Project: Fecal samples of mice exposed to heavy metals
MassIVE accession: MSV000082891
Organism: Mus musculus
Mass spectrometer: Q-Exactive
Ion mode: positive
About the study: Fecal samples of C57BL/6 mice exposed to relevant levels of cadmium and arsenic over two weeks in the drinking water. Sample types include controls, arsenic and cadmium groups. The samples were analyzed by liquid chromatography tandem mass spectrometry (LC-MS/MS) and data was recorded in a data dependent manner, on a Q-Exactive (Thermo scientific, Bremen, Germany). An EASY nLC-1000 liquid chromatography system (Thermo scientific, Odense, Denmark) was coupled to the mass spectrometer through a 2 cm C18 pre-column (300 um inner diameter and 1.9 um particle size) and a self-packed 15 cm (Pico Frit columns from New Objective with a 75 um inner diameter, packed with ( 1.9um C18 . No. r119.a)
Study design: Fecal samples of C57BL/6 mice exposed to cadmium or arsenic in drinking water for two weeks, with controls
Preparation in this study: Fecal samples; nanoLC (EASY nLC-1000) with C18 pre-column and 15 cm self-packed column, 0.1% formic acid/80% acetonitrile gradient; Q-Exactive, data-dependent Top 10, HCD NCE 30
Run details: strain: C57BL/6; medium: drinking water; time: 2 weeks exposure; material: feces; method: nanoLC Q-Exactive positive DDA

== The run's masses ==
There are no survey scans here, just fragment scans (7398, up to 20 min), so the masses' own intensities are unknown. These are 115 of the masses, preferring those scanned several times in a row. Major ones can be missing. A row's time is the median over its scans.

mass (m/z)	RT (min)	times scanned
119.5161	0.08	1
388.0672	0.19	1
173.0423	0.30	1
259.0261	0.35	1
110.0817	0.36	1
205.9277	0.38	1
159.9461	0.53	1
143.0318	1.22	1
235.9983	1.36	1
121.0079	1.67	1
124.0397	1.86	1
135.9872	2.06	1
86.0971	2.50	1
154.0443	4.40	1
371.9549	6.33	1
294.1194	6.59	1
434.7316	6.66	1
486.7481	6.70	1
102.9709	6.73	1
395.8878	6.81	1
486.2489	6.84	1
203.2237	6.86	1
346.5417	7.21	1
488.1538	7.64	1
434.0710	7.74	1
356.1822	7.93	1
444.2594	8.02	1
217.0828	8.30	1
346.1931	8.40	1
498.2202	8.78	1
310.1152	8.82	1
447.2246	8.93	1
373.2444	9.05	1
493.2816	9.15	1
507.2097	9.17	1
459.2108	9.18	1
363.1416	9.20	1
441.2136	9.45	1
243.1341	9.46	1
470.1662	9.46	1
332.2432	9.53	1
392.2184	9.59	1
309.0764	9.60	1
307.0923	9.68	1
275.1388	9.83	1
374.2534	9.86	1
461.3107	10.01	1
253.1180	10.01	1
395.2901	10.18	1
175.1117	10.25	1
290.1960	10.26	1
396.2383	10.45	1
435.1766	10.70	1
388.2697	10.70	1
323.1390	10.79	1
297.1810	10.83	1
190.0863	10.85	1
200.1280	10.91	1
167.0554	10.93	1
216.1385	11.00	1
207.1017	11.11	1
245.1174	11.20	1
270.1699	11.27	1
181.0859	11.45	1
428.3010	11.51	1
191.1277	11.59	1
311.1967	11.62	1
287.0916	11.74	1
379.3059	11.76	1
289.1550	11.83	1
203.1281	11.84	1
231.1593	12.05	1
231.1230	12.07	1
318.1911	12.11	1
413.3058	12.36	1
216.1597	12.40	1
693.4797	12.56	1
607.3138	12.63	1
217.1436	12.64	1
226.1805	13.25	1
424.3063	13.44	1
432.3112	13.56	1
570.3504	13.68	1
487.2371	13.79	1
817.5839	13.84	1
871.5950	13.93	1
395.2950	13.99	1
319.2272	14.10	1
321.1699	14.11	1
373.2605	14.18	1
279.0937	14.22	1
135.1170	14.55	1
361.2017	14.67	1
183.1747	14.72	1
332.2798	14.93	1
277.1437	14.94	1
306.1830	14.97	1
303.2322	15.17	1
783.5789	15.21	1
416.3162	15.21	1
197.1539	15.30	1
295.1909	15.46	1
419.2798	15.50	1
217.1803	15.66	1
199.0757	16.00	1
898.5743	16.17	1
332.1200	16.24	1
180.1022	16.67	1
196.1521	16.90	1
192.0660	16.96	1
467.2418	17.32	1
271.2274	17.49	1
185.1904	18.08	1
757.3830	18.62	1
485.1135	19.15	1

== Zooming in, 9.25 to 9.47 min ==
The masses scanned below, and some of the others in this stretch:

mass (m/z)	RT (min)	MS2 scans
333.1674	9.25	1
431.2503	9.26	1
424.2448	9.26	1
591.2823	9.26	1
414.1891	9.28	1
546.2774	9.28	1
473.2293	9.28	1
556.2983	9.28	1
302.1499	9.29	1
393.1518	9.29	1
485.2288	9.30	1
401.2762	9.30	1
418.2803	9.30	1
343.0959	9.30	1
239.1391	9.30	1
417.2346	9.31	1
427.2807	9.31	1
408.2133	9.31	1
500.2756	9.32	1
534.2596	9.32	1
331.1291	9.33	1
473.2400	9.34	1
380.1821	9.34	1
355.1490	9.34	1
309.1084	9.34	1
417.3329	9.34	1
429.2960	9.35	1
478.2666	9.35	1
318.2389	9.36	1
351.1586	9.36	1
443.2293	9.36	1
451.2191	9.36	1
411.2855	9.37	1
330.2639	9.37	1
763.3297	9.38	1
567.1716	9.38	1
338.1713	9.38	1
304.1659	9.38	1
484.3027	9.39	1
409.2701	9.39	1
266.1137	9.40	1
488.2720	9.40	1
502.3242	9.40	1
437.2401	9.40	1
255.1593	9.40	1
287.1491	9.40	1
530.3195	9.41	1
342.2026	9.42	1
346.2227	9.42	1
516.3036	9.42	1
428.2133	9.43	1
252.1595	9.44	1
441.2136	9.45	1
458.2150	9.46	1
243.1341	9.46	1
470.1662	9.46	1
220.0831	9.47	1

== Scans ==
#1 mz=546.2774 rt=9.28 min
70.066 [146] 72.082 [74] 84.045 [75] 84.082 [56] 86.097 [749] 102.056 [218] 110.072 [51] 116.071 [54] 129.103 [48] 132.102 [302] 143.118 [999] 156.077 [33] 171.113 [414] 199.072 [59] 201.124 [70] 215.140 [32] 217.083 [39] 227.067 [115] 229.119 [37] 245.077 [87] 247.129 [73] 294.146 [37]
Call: The ion is C23H40N5O10+. (p = 1.00).
Peak formulas, by exact mass:
- m/z 70.066 C4H8N+
- m/z 72.082 C4H10N+
- m/z 84.045 C4H6NO+
- m/z 84.082 C5H10N+
- m/z 86.097 C5H12N+
- m/z 102.056 C4H8NO2+
- m/z 110.072 C5H8N3+
- m/z 116.071 C5H10NO2+
- m/z 129.103 C6H13N2O+
- m/z 132.102 C6H14NO2+
- m/z 143.118 C7H15N2O+
- m/z 171.113 C8H15N2O2+
- m/z 199.072 C8H11N2O4+
- m/z 201.124 C9H17N2O3+
- m/z 227.067 C9H11N2O5+
- m/z 245.077 C9H13N2O6+
- m/z 247.129 C10H19N2O5+

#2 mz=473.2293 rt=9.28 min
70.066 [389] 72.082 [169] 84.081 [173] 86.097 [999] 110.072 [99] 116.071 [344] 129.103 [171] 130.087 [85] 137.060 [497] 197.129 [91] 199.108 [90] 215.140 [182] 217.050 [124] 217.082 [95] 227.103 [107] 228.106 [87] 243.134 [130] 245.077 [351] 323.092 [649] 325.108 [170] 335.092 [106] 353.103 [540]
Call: Low-mass fragments fit 116.071 C5H10NO2+, 86.097 C5H12N+, 84.081 C5H10N+, 72.082 C4H10N+, 70.066 C4H8N+. Often a marker: 86.097 (leucine or isoleucine immonium), 84.081 (lysine or pipecolate immonium), 70.066 (proline immonium); isomers are possible. No formula scored well. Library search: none.

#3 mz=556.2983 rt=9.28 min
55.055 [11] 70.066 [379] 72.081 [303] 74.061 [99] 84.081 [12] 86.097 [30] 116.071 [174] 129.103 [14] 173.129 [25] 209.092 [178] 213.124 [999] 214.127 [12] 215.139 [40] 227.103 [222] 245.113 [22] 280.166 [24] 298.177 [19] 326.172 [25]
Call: The ion is C25H42N5O9+. (p = 0.99). Class: Polypeptides.
Peak formulas, by exact mass:
- m/z 70.066 C4H8N+
- m/z 72.081 C4H10N+
- m/z 74.061 C3H8NO+
- m/z 116.071 C5H10NO2+
- m/z 209.092 C10H13N2O3+
- m/z 213.124 C10H17N2O3+
- m/z 215.139 C10H19N2O3+

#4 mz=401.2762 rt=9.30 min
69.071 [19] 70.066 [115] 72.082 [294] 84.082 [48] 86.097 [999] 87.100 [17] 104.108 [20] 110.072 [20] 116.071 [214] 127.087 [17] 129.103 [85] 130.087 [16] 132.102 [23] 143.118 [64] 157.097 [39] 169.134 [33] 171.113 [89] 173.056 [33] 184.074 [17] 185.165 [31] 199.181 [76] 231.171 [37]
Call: Likely formula C19H36N4O5 ([M+H]+, ion C19H37N4O5+). (p = 0.97). Class: Polypeptides.
Peak formulas, by exact mass:
- m/z 70.066 C4H8N+
- m/z 72.082 C4H10N+
- m/z 84.082 C5H10N+
- m/z 86.097 C5H12N+
- m/z 116.071 C5H10NO2+
- m/z 129.103 C6H13N2O+
- m/z 143.118 C7H15N2O+
- m/z 171.113 C8H15N2O2+
- m/z 199.181 C11H23N2O+

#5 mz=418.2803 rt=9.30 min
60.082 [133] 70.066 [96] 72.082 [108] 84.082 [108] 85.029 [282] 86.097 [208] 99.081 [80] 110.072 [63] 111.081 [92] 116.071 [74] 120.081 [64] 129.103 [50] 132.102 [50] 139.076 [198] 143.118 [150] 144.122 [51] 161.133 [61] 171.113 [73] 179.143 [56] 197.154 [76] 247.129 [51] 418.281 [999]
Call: Low-mass fragments fit 161.133 C12H17+, 120.081 C8H10N+, 116.071 C5H10NO2+, 111.081 C7H11O+, 110.072 C5H8N3+, 99.081 C6H11O+, 86.097 C5H12N+, 85.029 C4H5O2+, 84.082 C5H10N+, 72.082 C4H10N+, 70.066 C4H8N+, 60.082 C3H10N+. Often a marker: 120.081 (phenylalanine immonium), 110.072 (histidine immonium), 86.097 (leucine or isoleucine immonium); isomers are possible. No formula scored well. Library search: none.

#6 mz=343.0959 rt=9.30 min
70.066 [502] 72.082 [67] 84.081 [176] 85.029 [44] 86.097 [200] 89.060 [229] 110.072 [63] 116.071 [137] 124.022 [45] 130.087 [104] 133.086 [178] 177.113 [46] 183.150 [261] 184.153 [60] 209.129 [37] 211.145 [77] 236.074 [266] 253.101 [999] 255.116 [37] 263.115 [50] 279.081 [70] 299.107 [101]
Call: Precursor loses CO2 to 299.107. Formula candidates: C14H19N2O6S+ 0.53. The first would be C14H18N2O6S as [M+H]+. Under C14H19N2O6S+: fragment formulas: 299.107 C13H19N2O4S+, 279.081 C13H15N2O3S+, 253.101 C12H17N2O2S+, 236.074 C12H14NO2S+, 211.145 C11H19N2O2+, 133.086 C6H13O3+, 130.087 C6H12NO2+, 124.022 C6H6NS+, 116.071 C5H10NO2+, 89.060 C4H9O2+, 86.097 C5H12N+, 85.029 C4H5O2+, 84.081 C5H10N+, 72.082 C4H10N+, 70.066 C4H8N+. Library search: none.

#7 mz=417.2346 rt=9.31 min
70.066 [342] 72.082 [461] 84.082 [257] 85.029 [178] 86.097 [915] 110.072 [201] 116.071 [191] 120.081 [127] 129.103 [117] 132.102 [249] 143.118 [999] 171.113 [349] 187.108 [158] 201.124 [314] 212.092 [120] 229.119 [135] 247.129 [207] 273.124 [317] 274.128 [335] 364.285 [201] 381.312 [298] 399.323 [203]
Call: Tentative composition C18H33N4O7+. (p = 0.61).
Peak formulas, by exact mass:
- m/z 70.066 C4H8N+
- m/z 72.082 C4H10N+
- m/z 84.082 C5H10N+
- m/z 85.029 C4H5O2+
- m/z 86.097 C5H12N+
- m/z 110.072 C5H8N3+
- m/z 116.071 C5H10NO2+
- m/z 120.081 C8H10N+
- m/z 129.103 C6H13N2O+
- m/z 132.102 C6H14NO2+
- m/z 143.118 C7H15N2O+
- m/z 171.113 C8H15N2O2+
- m/z 187.108 C8H15N2O3+
- m/z 201.124 C9H17N2O3+
- m/z 212.092 C10H14NO4+
- m/z 229.119 C10H17N2O4+
- m/z 247.129 C10H19N2O5+
- m/z 273.124 C15H17N2O3+
- m/z 274.128 C10H18N4O5+•

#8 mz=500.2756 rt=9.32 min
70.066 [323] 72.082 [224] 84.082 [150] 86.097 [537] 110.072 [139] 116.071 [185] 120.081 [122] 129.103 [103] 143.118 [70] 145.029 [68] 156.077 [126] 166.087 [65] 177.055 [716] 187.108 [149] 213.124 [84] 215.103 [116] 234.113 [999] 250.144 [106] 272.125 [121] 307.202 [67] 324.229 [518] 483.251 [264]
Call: Likely formula C27H37N3O6 ([M+H]+, ion C27H38N3O6+). (p = 0.97).
Peak formulas, by exact mass:
- m/z 70.066 C4H8N+
- m/z 72.082 C4H10N+
- m/z 84.082 C5H10N+
- m/z 86.097 C5H12N+
- m/z 110.072 C5H8N3+
- m/z 116.071 C5H10NO2+
- m/z 120.081 C8H10N+
- m/z 129.103 C6H13N2O+
- m/z 143.118 C7H15N2O+
- m/z 145.029 C9H5O2+
- m/z 156.077 C6H10N3O2+
- m/z 166.087 C9H12NO2+
- m/z 177.055 C10H9O3+
- m/z 187.108 C8H15N2O3+
- m/z 213.124 C10H17N2O3+
- m/z 215.103 C9H15N2O4+
- m/z 234.113 C13H16NO3+
- m/z 250.144 C14H20NO3+
- m/z 272.125 C11H18N3O5+
- m/z 307.202 C17H27N2O3+
- m/z 324.229 C17H30N3O3+
- m/z 483.251 C27H35N2O6+ (loss of NH3)

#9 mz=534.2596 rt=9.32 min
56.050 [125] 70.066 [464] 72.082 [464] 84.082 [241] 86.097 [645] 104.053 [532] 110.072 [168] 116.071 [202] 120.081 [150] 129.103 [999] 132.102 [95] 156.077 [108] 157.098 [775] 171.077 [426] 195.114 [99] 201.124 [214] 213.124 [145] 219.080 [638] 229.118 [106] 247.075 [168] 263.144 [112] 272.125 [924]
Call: Likely formula C22H39N5O8S ([M+H]+, ion C22H40N5O8S+). (p = 0.99). Class: Carboxylic acids and derivatives.
Peak formulas, by exact mass:
- m/z 56.050 C3H6N+
- m/z 70.066 C4H8N+
- m/z 72.082 C4H10N+
- m/z 84.082 C5H10N+
- m/z 86.097 C5H12N+
- m/z 104.053 C4H10NS+
- m/z 110.072 C5H8N3+
- m/z 116.071 C5H10NO2+
- m/z 120.081 C8H10N+
- m/z 129.103 C6H13N2O+
- m/z 132.102 C6H14NO2+
- m/z 156.077 C6H10N3O2+
- m/z 157.098 C7H13N2O2+
- m/z 171.077 C7H11N2O3+
- m/z 195.114 C10H15N2O2+
- m/z 201.124 C9H17N2O3+
- m/z 213.124 C10H17N2O3+
- m/z 229.118 C8H15N5O3+•
- m/z 272.125 C11H18N3O5+

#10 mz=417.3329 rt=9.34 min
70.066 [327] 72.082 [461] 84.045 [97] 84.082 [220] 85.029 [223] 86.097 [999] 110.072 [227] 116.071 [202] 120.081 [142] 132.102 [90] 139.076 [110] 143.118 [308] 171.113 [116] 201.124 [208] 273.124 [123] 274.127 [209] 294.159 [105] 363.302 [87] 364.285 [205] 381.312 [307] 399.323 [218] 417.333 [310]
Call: Likely formula C22H44N2O5 ([M+H]+, ion C22H45N2O5+). (p = 0.74).
Peak formulas, by exact mass:
- m/z 70.066 C4H8N+
- m/z 72.082 C4H10N+
- m/z 84.045 C4H6NO+
- m/z 84.082 C5H10N+
- m/z 85.029 C4H5O2+
- m/z 86.097 C5H12N+
- m/z 116.071 C5H10NO2+
- m/z 120.081 C8H10N+
- m/z 132.102 C6H14NO2+
- m/z 139.076 C8H11O2+
- m/z 143.118 C7H15N2O+
- m/z 171.113 C8H15N2O2+
- m/z 201.124 C9H17N2O3+
- m/z 363.302 C22H39N2O2+ (loss of 3 H2O)
- m/z 364.285 C22H38NO3+ (loss of 2 H2O + NH3)
- m/z 381.312 C22H41N2O3+ (loss of 2 H2O)
- m/z 399.323 C22H43N2O4+ (loss of H2O)
- m/z 417.333 C22H45N2O5+ precursor

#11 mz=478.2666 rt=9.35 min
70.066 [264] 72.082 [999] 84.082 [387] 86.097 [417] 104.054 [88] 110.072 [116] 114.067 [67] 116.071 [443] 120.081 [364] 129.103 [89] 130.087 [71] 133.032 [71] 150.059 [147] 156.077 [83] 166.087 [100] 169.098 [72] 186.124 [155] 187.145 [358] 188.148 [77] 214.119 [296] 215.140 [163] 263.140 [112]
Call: The ion is C23H36N5O6+. This ion alone may not settle the call. (p = 0.95).
Peak formulas, by exact mass:
- m/z 70.066 C4H8N+
- m/z 72.082 C4H10N+
- m/z 84.082 C5H10N+
- m/z 86.097 C5H12N+
- m/z 110.072 C5H8N3+
- m/z 114.067 C4H8N3O+
- m/z 116.071 C5H10NO2+
- m/z 120.081 C8H10N+
- m/z 129.103 C6H13N2O+
- m/z 130.087 C6H12NO2+
- m/z 156.077 C6H10N3O2+
- m/z 166.087 C9H12NO2+
- m/z 169.098 C8H13N2O2+
- m/z 186.124 C8H16N3O2+
- m/z 187.145 C9H19N2O2+
- m/z 214.119 C9H16N3O3+
- m/z 215.140 C10H19N2O3+
- m/z 263.140 C14H19N2O3+

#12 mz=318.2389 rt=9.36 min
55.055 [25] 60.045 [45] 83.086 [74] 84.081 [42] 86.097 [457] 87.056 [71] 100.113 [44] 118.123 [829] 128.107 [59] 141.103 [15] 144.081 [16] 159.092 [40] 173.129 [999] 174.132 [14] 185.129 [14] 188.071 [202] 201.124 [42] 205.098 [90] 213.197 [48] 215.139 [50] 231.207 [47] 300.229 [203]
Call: Likely formula C15H31N3O4 ([M+H]+, ion C15H32N3O4+). (p = 0.87).
Peak formulas, by exact mass:
- m/z 60.045 C2H6NO+
- m/z 83.086 C6H11+
- m/z 84.081 C5H10N+
- m/z 86.097 C5H12N+
- m/z 87.056 C3H7N2O+
- m/z 100.113 C6H14N+
- m/z 118.123 C6H16NO+
- m/z 128.107 C7H14NO+
- m/z 159.092 C10H11N2+
- m/z 173.129 C8H17N2O2+
- m/z 201.124 C9H17N2O3+
- m/z 213.197 C12H25N2O+
- m/z 215.139 C10H19N2O3+
- m/z 231.207 C12H27N2O2+ (loss of C3H5NO2)
- m/z 300.229 C15H30N3O3+ (loss of H2O)

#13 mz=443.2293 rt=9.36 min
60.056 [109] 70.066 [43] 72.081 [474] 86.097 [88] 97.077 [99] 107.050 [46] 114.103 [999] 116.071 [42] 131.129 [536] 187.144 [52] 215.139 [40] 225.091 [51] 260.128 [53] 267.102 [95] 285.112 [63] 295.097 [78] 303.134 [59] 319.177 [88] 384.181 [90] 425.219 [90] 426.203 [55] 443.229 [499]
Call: Likely formula C23H30N4O5 ([M+H]+, ion C23H31N4O5+). (p = 0.98).
Peak formulas, by exact mass:
- m/z 70.066 C4H8N+
- m/z 72.081 C4H10N+
- m/z 86.097 C5H12N+
- m/z 97.077 C5H9N2+
- m/z 107.050 C7H7O+
- m/z 114.103 C5H12N3+
- m/z 116.071 C5H10NO2+
- m/z 131.129 C5H15N4+
- m/z 187.144 C9H19N2O2+
- m/z 215.139 C10H19N2O3+
- m/z 225.091 C15H13O2+
- m/z 260.128 C15H18NO3+
- m/z 267.102 C17H15O3+
- m/z 285.112 C17H17O4+
- m/z 295.097 C18H15O4+
- m/z 303.134 C16H19N2O4+
- m/z 319.177 C16H23N4O3+
- m/z 425.219 C23H29N4O4+ (loss of H2O)
- m/z 426.203 C23H28N3O5+ (loss of NH3)
- m/z 443.229 C23H31N4O5+ precursor

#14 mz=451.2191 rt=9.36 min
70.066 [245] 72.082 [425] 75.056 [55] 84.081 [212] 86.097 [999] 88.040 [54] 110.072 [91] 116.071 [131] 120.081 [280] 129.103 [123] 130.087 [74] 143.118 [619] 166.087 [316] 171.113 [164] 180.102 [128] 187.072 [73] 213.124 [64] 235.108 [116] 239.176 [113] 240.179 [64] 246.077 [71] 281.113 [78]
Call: Likely formula C21H30N4O7 ([M+H]+, ion C21H31N4O7+). (p = 1.00).
Peak formulas, by exact mass:
- m/z 70.066 C4H8N+
- m/z 72.082 C4H10N+
- m/z 75.056 C2H7N2O+
- m/z 84.081 C5H10N+
- m/z 86.097 C5H12N+
- m/z 88.040 C3H6NO2+
- m/z 110.072 C5H8N3+
- m/z 116.071 C5H10NO2+
- m/z 120.081 C8H10N+
- m/z 129.103 C6H13N2O+
- m/z 130.087 C6H12NO2+
- m/z 143.118 C7H15N2O+
- m/z 166.087 C9H12NO2+
- m/z 171.113 C8H15N2O2+
- m/z 180.102 C10H14NO2+
- m/z 187.072 C7H11N2O4+
- m/z 213.124 C10H17N2O3+
- m/z 235.108 C12H15N2O3+
- m/z 239.176 C13H23N2O2+
- m/z 246.077 C13H12NO4+

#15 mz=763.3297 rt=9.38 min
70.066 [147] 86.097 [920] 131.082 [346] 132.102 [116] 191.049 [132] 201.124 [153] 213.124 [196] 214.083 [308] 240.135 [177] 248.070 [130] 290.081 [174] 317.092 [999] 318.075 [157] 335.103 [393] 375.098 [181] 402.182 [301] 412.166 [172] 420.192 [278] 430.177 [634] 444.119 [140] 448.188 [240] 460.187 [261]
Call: Low-mass fragments fit 131.082 C5H11N2O2+, 86.097 C5H12N+, 70.066 C4H8N+. Often a marker: 86.097 (leucine or isoleucine immonium); isomers are possible. No formula scored well. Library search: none.

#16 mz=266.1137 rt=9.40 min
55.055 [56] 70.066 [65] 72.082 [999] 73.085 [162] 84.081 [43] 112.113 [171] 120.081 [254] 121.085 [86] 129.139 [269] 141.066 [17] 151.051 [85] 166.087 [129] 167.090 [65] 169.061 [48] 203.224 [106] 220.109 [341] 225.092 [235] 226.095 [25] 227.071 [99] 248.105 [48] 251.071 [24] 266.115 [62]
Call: The ion is C12H16N3O4+. (p = 0.99). Class: Carboxylic acids and derivatives.
Peak formulas, by exact mass:
- m/z 55.055 C4H7+
- m/z 70.066 C4H8N+
- m/z 72.082 C4H10N+
- m/z 84.081 C5H10N+
- m/z 120.081 C8H10N+
- m/z 151.051 C7H7N2O2+
- m/z 166.087 C9H12NO2+
- m/z 169.061 C7H9N2O3+ (loss of C5H7NO)
- m/z 220.109 C11H14N3O2+ (loss of CH2O2)
- m/z 248.105 C12H14N3O3+ (loss of H2O)
- m/z 266.115 C12H16N3O4+ precursor

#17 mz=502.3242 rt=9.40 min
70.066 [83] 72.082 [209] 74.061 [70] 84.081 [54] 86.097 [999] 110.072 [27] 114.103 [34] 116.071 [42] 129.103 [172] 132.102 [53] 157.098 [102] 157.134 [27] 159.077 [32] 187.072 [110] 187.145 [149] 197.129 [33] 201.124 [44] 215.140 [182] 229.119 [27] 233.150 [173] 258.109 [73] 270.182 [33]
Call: The ion is C23H44N5O7+. (p = 0.93). Class: Carboxylic acids and derivatives.
Peak formulas, by exact mass:
- m/z 70.066 C4H8N+
- m/z 72.082 C4H10N+
- m/z 74.061 C3H8NO+
- m/z 84.081 C5H10N+
- m/z 86.097 C5H12N+
- m/z 116.071 C5H10NO2+
- m/z 129.103 C6H13N2O+
- m/z 132.102 C6H14NO2+
- m/z 157.098 C7H13N2O2+
- m/z 187.072 C7H11N2O4+
- m/z 187.145 C9H19N2O2+
- m/z 201.124 C9H17N2O3+
- m/z 215.140 C10H19N2O3+
- m/z 233.150 C10H21N2O4+
- m/z 258.109 C10H16N3O5+

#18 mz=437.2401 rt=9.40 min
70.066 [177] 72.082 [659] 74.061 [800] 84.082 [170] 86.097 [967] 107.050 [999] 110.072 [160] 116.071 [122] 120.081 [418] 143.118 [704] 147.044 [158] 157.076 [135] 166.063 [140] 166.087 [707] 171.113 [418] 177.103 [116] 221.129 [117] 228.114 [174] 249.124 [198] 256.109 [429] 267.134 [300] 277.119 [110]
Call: Likely formula C21H32N4O6 ([M+H]+, ion C21H33N4O6+). (p = 0.98). Class: Polypeptides.
Peak formulas, by exact mass:
- m/z 70.066 C4H8N+
- m/z 72.082 C4H10N+
- m/z 74.061 C3H8NO+
- m/z 84.082 C5H10N+
- m/z 86.097 C5H12N+
- m/z 107.050 C7H7O+
- m/z 110.072 C5H8N3+
- m/z 116.071 C5H10NO2+
- m/z 120.081 C8H10N+
- m/z 143.118 C7H15N2O+
- m/z 147.044 C9H7O2+
- m/z 157.076 C10H9N2+
- m/z 166.063 C9H10O3+•
- m/z 166.087 C9H12NO2+
- m/z 171.113 C8H15N2O2+
- m/z 177.103 C10H13N2O+
- m/z 221.129 C12H17N2O2+
- m/z 228.114 C13H14N3O+
- m/z 249.124 C13H17N2O3+
- m/z 267.134 C13H19N2O4+
- m/z 277.119 C14H17N2O4+

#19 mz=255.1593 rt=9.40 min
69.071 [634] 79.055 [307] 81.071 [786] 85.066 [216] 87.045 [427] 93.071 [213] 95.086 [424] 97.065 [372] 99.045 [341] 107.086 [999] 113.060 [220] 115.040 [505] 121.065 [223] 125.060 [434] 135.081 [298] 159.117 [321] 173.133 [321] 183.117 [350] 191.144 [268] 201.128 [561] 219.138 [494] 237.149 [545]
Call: The ion is best explained as C14H23O4+.
Peak formulas, by exact mass:
- m/z 69.071 C5H9+
- m/z 79.055 C6H7+
- m/z 81.071 C6H9+
- m/z 85.066 C5H9O+
- m/z 87.045 C4H7O2+
- m/z 93.071 C7H9+
- m/z 95.086 C7H11+
- m/z 97.065 C6H9O+
- m/z 99.045 C5H7O2+
- m/z 107.086 C8H11+
- m/z 113.060 C6H9O2+
- m/z 115.040 C5H7O3+
- m/z 121.065 C8H9O+
- m/z 125.060 C7H9O2+
- m/z 135.081 C9H11O+
- m/z 159.117 C12H15+
- m/z 173.133 C13H17+
- m/z 183.117 C14H15+
- m/z 191.144 C13H19O+ (loss of CH2O2 + H2O)
- m/z 201.128 C14H17O+ (loss of 3 H2O)
- m/z 219.138 C14H19O2+ (loss of 2 H2O)
- m/z 237.149 C14H21O3+ (loss of H2O)

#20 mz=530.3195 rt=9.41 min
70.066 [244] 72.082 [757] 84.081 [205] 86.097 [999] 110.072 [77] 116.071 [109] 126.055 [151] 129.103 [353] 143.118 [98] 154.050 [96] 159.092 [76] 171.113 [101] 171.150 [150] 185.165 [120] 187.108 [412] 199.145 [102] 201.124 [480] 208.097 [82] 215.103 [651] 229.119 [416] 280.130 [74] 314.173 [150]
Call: Likely formula C24H43N5O8 ([M+H]+, ion C24H44N5O8+). (p = 0.93).
Peak formulas, by exact mass:
- m/z 70.066 C4H8N+
- m/z 72.082 C4H10N+
- m/z 84.081 C5H10N+
- m/z 86.097 C5H12N+
- m/z 110.072 C5H8N3+
- m/z 116.071 C5H10NO2+
- m/z 126.055 C6H8NO2+
- m/z 129.103 C6H13N2O+
- m/z 143.118 C7H15N2O+
- m/z 154.050 C7H8NO3+
- m/z 159.092 C10H11N2+
- m/z 171.113 C8H15N2O2+
- m/z 171.150 C9H19N2O+
- m/z 185.165 C10H21N2O+
- m/z 187.108 C8H15N2O3+
- m/z 199.145 C10H19N2O2+
- m/z 201.124 C9H17N2O3+
- m/z 208.097 C11H14NO3+
- m/z 215.103 C9H15N2O4+
- m/z 229.119 C10H17N2O4+
- m/z 280.130 C13H18N3O4+
- m/z 314.173 C14H24N3O5+

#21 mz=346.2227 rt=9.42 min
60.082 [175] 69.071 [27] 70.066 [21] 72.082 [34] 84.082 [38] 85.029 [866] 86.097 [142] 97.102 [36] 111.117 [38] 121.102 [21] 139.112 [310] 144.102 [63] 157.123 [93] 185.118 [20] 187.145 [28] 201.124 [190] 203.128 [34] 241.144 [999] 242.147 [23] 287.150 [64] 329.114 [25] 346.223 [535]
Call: [M+H]+ of CAR 10:1;O2, C17H31NO6 (rule-based lipid annotation).
Peak formulas, by exact mass:
- m/z 60.082 C3H10N+
- m/z 85.029 C4H5O2+
- m/z 86.097 C5H12N+
- m/z 139.112 C9H15O+
- m/z 144.102 C7H14NO2+
- m/z 157.123 C9H17O2+
- m/z 241.144 C13H21O4+
- m/z 287.150 C14H23O6+ (loss of C3H9N)
- m/z 346.223 C17H32NO6+ precursor

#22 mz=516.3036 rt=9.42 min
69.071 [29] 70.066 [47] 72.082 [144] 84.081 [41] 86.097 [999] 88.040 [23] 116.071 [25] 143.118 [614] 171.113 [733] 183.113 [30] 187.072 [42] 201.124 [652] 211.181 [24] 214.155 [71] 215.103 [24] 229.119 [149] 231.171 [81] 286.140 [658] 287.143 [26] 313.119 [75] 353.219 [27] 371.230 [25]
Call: Likely formula C23H41N5O8 ([M+H]+, ion C23H42N5O8+). (p = 1.00).
Peak formulas, by exact mass:
- m/z 70.066 C4H8N+
- m/z 72.082 C4H10N+
- m/z 84.081 C5H10N+
- m/z 86.097 C5H12N+
- m/z 143.118 C7H15N2O+
- m/z 171.113 C8H15N2O2+
- m/z 187.072 C7H11N2O4+
- m/z 201.124 C9H17N2O3+
- m/z 214.155 C10H20N3O2+
- m/z 229.119 C10H17N2O4+
- m/z 231.171 C11H23N2O3+
- m/z 286.140 C12H20N3O5+

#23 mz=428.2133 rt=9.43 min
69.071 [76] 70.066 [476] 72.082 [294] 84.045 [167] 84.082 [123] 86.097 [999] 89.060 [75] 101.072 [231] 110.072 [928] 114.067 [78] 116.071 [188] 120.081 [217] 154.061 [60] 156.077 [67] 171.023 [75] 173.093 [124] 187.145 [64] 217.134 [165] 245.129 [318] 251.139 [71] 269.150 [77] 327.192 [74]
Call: Low-mass fragments fit 173.093 C7H13N2O3+, 156.077 C6H10N3O2+, 154.061 C6H8N3O2+, 120.081 C8H10N+, 116.071 C5H10NO2+, 114.067 C4H8N3O+, 110.072 C5H8N3+, 101.072 C4H9N2O+, 89.060 C4H9O2+, 86.097 C5H12N+, 84.082 C5H10N+, 84.045 C4H6NO+, 72.082 C4H10N+, 70.066 C4H8N+, 69.071 C5H9+. Often a marker: 120.081 (phenylalanine immonium), 110.072 (histidine immonium), 86.097 (leucine or isoleucine immonium); isomers are possible. No formula scored well. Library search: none.

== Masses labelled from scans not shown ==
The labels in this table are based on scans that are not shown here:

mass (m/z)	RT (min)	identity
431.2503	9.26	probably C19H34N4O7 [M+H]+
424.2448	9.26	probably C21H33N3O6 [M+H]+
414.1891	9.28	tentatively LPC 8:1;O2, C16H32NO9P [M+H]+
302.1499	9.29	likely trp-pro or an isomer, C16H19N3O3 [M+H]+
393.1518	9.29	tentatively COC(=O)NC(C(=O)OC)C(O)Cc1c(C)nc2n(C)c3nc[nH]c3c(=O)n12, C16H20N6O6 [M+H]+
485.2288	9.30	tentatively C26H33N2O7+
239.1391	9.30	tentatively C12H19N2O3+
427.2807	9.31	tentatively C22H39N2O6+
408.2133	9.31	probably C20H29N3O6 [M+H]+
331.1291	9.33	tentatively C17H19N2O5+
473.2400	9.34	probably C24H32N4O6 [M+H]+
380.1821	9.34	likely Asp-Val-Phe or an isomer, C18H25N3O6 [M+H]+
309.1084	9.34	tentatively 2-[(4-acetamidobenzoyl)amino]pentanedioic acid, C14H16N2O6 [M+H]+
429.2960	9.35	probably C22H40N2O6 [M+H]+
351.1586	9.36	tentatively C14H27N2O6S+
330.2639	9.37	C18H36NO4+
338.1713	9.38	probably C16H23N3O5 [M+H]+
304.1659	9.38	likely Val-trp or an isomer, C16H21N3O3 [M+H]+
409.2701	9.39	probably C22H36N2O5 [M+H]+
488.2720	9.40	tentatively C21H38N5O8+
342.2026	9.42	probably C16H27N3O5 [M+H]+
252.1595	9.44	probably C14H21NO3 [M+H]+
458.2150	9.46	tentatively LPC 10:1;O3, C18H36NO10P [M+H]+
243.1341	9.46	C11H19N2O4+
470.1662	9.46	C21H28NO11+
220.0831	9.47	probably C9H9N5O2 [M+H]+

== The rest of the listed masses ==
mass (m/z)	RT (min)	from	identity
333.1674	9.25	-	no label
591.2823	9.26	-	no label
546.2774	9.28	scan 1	C23H40N5O10+
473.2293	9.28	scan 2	no label
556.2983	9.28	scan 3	C25H42N5O9+
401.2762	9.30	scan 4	probably C19H36N4O5 [M+H]+
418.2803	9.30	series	probably an ethoxylated polymer, in a series 44.026 Da apart in neutral mass
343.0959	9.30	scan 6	no label
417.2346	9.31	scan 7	tentatively C18H33N4O7+
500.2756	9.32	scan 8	probably C27H37N3O6 [M+H]+
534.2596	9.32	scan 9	probably C22H39N5O8S [M+H]+
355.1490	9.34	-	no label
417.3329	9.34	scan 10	probably C22H44N2O5 [M+H]+
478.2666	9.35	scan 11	probably C23H36N5O6+
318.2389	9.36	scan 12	probably C15H31N3O4 [M+H]+
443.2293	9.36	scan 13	probably C23H30N4O5 [M+H]+
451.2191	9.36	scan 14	probably C21H30N4O7 [M+H]+
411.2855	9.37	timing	probably [M+H-H2O]+ of the molecule that gives 429.2960 (C22H40N2O6)
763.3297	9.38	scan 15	no label
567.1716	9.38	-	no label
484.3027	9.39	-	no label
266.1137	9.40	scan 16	C12H16N3O4+
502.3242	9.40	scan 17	C23H44N5O7+
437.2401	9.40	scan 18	probably C21H32N4O6 [M+H]+
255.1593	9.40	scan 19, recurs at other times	C14H23O4+ (perhaps background, or a peak's tail)
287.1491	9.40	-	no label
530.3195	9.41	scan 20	probably C24H43N5O8 [M+H]+
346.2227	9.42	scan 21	CAR 10:1;O2, C17H31NO6 [M+H]+
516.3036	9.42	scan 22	probably C23H41N5O8 [M+H]+
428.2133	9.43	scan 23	no label
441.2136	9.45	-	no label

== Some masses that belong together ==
- At 9.35 min, 2 masses probably come from one molecule, C22H40N2O6: 429.2960 [M+H]+ and 411.2855 [M+H-H2O]+.